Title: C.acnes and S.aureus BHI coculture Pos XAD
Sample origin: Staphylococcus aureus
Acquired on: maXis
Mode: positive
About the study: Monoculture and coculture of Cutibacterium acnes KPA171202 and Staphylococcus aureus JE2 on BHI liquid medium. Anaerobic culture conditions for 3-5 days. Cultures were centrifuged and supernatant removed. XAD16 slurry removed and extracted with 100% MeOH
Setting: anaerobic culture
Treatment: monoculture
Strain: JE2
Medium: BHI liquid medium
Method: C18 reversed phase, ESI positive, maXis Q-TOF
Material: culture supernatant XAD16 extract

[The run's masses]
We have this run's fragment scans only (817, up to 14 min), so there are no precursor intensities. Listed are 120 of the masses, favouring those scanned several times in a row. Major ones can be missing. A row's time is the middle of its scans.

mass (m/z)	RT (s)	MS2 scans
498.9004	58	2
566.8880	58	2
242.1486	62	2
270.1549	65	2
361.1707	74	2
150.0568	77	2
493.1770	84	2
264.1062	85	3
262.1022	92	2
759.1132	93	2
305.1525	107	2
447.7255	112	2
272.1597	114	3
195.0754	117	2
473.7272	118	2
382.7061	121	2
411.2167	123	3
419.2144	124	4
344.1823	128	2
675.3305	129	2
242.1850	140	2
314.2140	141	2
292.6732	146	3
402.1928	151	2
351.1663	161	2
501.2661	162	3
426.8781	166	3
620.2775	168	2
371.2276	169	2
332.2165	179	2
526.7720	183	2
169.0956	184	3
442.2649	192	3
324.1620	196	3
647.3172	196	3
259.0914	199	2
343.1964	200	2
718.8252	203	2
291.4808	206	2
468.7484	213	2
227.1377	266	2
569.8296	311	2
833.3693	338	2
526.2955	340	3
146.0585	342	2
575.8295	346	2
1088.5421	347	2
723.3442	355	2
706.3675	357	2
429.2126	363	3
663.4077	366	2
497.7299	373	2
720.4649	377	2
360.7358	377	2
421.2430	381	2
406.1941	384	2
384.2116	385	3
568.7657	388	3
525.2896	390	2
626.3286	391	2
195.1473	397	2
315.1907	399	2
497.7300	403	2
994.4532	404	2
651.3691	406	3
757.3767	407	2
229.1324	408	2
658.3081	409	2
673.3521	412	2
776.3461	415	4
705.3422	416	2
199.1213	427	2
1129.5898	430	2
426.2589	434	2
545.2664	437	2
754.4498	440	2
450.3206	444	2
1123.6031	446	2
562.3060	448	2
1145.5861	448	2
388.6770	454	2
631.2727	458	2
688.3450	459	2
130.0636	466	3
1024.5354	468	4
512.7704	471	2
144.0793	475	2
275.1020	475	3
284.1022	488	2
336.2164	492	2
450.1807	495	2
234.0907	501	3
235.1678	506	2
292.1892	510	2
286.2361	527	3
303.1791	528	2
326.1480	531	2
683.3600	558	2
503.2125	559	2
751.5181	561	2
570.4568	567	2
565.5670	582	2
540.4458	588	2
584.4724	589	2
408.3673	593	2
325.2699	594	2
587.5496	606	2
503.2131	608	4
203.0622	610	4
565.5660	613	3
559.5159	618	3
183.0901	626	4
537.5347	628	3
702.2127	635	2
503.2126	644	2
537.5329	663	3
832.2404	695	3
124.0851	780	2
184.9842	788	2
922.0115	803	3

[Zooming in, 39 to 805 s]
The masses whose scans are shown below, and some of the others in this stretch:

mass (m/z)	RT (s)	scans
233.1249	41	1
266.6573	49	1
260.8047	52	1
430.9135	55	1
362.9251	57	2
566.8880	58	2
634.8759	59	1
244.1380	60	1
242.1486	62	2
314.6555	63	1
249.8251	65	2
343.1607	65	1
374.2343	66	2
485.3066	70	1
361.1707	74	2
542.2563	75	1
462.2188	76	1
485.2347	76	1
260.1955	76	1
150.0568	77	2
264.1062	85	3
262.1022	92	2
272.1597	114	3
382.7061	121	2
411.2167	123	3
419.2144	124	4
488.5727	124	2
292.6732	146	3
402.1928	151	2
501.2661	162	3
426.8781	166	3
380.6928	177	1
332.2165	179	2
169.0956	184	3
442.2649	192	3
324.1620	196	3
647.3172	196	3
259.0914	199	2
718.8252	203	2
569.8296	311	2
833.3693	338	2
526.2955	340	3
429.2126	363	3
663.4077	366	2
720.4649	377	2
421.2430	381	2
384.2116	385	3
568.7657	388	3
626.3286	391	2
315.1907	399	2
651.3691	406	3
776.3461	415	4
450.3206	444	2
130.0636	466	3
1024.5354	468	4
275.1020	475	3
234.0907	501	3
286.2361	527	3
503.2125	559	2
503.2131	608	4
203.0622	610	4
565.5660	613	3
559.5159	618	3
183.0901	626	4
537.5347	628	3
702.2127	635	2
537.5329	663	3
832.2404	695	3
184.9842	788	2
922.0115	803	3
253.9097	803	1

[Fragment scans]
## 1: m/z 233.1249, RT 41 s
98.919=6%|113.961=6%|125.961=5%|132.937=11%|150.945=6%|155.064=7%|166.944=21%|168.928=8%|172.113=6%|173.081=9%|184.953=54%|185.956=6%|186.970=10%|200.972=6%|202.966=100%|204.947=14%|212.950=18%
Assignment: Best ion formula, uncertain: C11H18N2NaO2+. This ion alone may not settle the call. Some main peaks are unassigned, so the spectrum may be mixed.

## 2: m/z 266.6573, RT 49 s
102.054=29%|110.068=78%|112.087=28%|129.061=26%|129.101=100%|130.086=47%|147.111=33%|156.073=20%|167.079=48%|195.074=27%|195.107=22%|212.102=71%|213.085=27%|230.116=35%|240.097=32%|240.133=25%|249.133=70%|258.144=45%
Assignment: No confident formula. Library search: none.

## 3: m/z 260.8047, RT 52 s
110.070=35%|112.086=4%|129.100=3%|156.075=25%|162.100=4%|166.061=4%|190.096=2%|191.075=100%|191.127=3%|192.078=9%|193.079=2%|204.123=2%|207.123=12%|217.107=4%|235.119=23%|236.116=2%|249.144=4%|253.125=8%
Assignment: No confident formula. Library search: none.

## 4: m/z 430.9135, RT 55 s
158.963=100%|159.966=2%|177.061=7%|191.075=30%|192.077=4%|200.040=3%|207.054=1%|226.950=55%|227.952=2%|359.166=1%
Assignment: Likely salt cluster ion.

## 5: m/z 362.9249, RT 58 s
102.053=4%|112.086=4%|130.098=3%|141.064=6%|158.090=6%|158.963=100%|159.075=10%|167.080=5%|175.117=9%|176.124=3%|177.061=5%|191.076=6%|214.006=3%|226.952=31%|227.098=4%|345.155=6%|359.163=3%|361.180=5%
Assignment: Likely salt cluster ion. This scan alone may not settle the call.

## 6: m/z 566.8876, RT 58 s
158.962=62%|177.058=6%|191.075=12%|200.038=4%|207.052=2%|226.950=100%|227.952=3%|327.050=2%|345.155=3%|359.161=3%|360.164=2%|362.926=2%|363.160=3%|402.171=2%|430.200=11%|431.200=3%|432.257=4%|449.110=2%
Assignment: Likely salt cluster ion. This scan alone may not settle the call.

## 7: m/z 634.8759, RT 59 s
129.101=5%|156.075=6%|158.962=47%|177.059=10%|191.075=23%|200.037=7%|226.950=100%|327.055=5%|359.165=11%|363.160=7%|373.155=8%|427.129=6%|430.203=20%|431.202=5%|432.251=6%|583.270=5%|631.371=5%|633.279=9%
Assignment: Likely salt cluster ion. This scan alone may not settle the call.

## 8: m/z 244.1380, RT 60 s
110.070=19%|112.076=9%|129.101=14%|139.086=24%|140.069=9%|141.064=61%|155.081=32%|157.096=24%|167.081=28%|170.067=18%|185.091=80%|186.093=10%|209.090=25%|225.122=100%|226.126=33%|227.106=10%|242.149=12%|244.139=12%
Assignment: By mass alone: 141.064 C6H9N2O2+, 139.086 C7H11N2O+, 112.076 C6H10NO+, 110.070 C5H8N3+. No confident formula. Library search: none.

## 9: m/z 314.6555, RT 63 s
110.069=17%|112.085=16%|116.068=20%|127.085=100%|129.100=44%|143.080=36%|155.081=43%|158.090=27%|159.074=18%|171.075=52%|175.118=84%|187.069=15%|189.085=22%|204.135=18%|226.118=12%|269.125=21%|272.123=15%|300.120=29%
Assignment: No confident formula. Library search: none.

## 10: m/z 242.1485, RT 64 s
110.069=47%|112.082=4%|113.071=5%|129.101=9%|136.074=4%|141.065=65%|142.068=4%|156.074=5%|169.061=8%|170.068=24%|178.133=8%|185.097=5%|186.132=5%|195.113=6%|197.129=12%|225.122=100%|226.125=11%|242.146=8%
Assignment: Best ion formula, uncertain: C11H20N3O3+.
Possible structures for C11H19N3O3 [M+H]+ (probability): NCCCCC1NC(=O)C2CC(O)CN2C1=O (in silico) (0.11) | CC(C)CC1NC(=O)C(CCC(N)=O)NC1=O (0.08) | not listed (0.81)
Fragment ions: 242.146 = C11H20N3O3+ (precursor) | 225.122 = C11H17N2O3+ (NH3 lost) | 178.133 = C10H16N3+ (CH2O2 + H2O lost) | 170.068 = C7H10N2O3+• | 141.065 = C6H9N2O2+ | 136.074 = C8H10NO+ | 129.101 = C6H13N2O+ | 113.071 = C5H9N2O+

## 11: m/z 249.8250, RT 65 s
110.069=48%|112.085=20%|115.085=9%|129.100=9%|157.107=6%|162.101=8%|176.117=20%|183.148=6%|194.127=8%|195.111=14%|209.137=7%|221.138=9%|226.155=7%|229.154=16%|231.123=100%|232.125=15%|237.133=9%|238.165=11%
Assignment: No confident formula. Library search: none.

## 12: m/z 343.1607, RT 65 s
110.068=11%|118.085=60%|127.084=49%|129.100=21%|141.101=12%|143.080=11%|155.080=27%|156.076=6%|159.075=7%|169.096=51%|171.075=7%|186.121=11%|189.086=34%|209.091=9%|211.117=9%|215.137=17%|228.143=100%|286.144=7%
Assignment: By mass alone: 171.075 C7H11N2O3+, 159.075 C6H11N2O3+, 143.080 C6H11N2O2+, 118.085 C5H12NO2+. No confident formula. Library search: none.

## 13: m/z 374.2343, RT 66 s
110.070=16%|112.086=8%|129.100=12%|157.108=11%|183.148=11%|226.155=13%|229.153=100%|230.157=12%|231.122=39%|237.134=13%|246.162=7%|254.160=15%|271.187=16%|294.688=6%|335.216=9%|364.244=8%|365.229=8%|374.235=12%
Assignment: By mass alone: 112.086 C5H10N3+, 110.070 C5H8N3+. No confident formula. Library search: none.

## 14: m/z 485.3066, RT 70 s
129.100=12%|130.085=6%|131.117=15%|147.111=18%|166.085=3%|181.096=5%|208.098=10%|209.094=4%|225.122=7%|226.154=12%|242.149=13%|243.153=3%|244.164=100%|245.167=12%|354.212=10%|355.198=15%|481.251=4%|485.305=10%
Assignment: Likely formula C22H40N6O6 ([M+H]+, ion C22H41N6O6+).
Fragment ions: 485.305 = C22H41N6O6+ (precursor) | 354.212 = C16H28N5O4+ | 244.164 = C11H22N3O3+ | 242.149 = C11H20N3O3+ | 225.122 = C11H17N2O3+ | 209.094 = C15H13O+ | 181.096 = C9H13N2O2+ | 147.111 = C6H15N2O2+ | 131.117 = C6H15N2O+ | 130.085 = C6H12NO2+

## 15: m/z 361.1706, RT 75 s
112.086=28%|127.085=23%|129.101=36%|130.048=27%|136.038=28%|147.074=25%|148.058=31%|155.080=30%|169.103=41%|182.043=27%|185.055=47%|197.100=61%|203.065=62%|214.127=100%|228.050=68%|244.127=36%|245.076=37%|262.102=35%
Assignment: Best ion formula, uncertain: C14H25N4O7+.
Fragment ions: 262.102 = C9H16N3O6+ (C5H9NO lost) | 245.076 = C12H11N3O3+• | 244.127 = C10H18N3O4+ | 228.050 = C9H10NO6+ | 203.065 = C7H11N2O5+ | 197.100 = C7H17O6+ | 185.055 = C7H9N2O4+ | 182.043 = C8H8NO4+ | 155.080 = C7H11N2O2+ | 147.074 = C5H11N2O3+ | 136.038 = C7H6NO2+ | 130.048 = C5H8NO3+ | 129.101 = C6H13N2O+ | 127.085 = C6H11N2O+ | 112.086 = C5H10N3+

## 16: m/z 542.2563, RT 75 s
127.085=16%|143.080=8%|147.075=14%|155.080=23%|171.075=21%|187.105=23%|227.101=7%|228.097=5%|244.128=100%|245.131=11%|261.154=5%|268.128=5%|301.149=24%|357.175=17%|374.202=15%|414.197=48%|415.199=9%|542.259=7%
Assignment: By mass alone: 147.075 C5H11N2O3+, 143.080 C6H11N2O2+. No confident formula. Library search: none.

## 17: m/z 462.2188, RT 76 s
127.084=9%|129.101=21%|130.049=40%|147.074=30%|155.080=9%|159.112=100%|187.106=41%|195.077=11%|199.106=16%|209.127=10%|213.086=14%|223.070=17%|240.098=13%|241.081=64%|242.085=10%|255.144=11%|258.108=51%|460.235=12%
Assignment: Likely formula C18H31N5O9 ([M+H]+, ion C18H32N5O9+).
Fragment ions: 241.081 = C10H13N2O5+ | 223.070 = C10H11N2O4+ | 213.086 = C9H13N2O4+ | 209.127 = C11H17N2O2+ | 199.106 = C9H15N2O3+ | 195.077 = C12H9N3+• | 187.106 = C8H15N2O3+ | 159.112 = C7H15N2O2+ | 155.080 = C7H11N2O2+ | 147.074 = C5H11N2O3+ | 130.049 = C5H8NO3+ | 129.101 = C6H13N2O+

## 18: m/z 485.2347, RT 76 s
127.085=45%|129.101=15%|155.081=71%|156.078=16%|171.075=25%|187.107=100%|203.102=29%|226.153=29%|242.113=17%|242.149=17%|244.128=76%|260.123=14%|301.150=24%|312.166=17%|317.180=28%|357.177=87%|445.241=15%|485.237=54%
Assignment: By mass alone: 171.075 C7H11N2O3+. No confident formula. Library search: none.

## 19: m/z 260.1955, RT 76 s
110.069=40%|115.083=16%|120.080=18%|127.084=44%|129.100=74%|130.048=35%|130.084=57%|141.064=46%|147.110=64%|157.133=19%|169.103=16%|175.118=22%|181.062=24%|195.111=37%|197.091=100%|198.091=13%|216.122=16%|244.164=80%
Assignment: Best ion formula, uncertain: C12H26N3O3+. This scan alone may not settle the call. Some main peaks are unassigned, so the spectrum may be mixed.

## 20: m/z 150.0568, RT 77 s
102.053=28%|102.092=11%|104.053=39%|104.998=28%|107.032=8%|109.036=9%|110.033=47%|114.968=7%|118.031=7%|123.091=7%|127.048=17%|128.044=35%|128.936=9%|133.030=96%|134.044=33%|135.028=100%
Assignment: The ion is C5H12NO2S+. Some main peaks are unassigned, so the spectrum may be mixed.

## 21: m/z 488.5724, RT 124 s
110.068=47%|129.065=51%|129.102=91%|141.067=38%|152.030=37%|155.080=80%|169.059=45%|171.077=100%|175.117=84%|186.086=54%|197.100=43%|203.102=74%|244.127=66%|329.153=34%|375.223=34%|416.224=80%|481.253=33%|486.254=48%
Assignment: By mass alone: 129.102 C6H13N2O+. No confident formula. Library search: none.

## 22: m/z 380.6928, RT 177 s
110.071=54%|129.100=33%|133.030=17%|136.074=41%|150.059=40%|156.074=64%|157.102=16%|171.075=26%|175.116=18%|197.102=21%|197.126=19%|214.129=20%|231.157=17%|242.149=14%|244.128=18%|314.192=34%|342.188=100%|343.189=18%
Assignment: No confident formula. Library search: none.

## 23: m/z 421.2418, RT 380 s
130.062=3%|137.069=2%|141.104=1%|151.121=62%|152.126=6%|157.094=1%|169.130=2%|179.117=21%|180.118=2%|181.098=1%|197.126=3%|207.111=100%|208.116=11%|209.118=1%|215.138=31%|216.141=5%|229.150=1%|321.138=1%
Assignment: Likely formula C21H32N4O5 ([M+H]+, ion C21H33N4O5+). Class: Carboxylic acids and derivatives.
Fragment ions: 215.138 = C10H19N2O3+ | 207.111 = C11H15N2O2+ | 179.117 = C10H15N2O+ | 151.121 = C9H15N2+

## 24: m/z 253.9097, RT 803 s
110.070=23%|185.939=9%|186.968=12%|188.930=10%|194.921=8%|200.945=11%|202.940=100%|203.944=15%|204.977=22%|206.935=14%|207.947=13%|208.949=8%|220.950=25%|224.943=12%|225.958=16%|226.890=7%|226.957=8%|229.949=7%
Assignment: No confident formula. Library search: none.

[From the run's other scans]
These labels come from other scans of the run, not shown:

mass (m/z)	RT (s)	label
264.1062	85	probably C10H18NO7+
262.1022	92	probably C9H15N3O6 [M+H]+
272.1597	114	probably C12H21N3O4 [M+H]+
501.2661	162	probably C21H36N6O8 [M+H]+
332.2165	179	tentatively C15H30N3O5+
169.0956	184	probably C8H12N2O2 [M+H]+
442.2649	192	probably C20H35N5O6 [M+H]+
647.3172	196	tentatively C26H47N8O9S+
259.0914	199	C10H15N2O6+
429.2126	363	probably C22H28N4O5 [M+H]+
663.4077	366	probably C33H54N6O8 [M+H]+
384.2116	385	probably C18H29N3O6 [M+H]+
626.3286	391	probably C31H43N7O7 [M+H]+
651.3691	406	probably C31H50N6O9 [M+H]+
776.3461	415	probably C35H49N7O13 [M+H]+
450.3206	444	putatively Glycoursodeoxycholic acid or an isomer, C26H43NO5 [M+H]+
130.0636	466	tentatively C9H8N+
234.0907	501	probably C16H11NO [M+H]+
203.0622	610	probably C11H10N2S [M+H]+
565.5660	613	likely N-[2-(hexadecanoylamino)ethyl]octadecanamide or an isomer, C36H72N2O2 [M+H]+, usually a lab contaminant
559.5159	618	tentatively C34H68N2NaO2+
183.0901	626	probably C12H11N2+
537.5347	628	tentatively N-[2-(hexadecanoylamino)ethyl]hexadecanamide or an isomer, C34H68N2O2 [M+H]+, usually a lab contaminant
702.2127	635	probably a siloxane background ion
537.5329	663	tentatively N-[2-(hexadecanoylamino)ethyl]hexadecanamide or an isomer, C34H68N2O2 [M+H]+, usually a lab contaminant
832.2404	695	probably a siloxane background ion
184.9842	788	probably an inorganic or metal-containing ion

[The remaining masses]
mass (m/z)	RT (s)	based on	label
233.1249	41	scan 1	tentatively C11H18N2NaO2+ (the spectrum may be mixed)
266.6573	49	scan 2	unlabelled
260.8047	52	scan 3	unlabelled
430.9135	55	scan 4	probably a salt cluster ion
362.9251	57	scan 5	probably a salt cluster ion
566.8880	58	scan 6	probably a salt cluster ion
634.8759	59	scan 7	probably a salt cluster ion
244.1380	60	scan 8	unlabelled
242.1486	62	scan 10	tentatively C11H20N3O3+
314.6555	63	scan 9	unlabelled
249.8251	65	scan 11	unlabelled
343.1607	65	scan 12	unlabelled
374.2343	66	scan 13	unlabelled
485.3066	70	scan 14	probably C22H40N6O6 [M+H]+
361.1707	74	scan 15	tentatively C14H25N4O7+
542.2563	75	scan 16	unlabelled
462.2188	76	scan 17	probably C18H31N5O9 [M+H]+
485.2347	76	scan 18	unlabelled
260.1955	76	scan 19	tentatively C12H26N3O3+ (the spectrum may be mixed)
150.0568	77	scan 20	probably C5H12NO2S+ (the spectrum may be mixed)
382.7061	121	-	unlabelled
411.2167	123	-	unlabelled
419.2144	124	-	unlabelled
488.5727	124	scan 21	unlabelled
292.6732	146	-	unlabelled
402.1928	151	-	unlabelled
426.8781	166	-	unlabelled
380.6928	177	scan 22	unlabelled
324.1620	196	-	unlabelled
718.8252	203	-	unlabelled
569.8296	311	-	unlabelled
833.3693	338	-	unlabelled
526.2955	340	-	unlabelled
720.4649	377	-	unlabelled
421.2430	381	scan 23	probably C21H32N4O5 [M+H]+
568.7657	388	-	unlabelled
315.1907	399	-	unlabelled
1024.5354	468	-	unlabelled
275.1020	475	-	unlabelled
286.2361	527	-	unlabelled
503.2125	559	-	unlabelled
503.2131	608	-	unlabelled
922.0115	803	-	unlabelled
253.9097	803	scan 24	unlabelled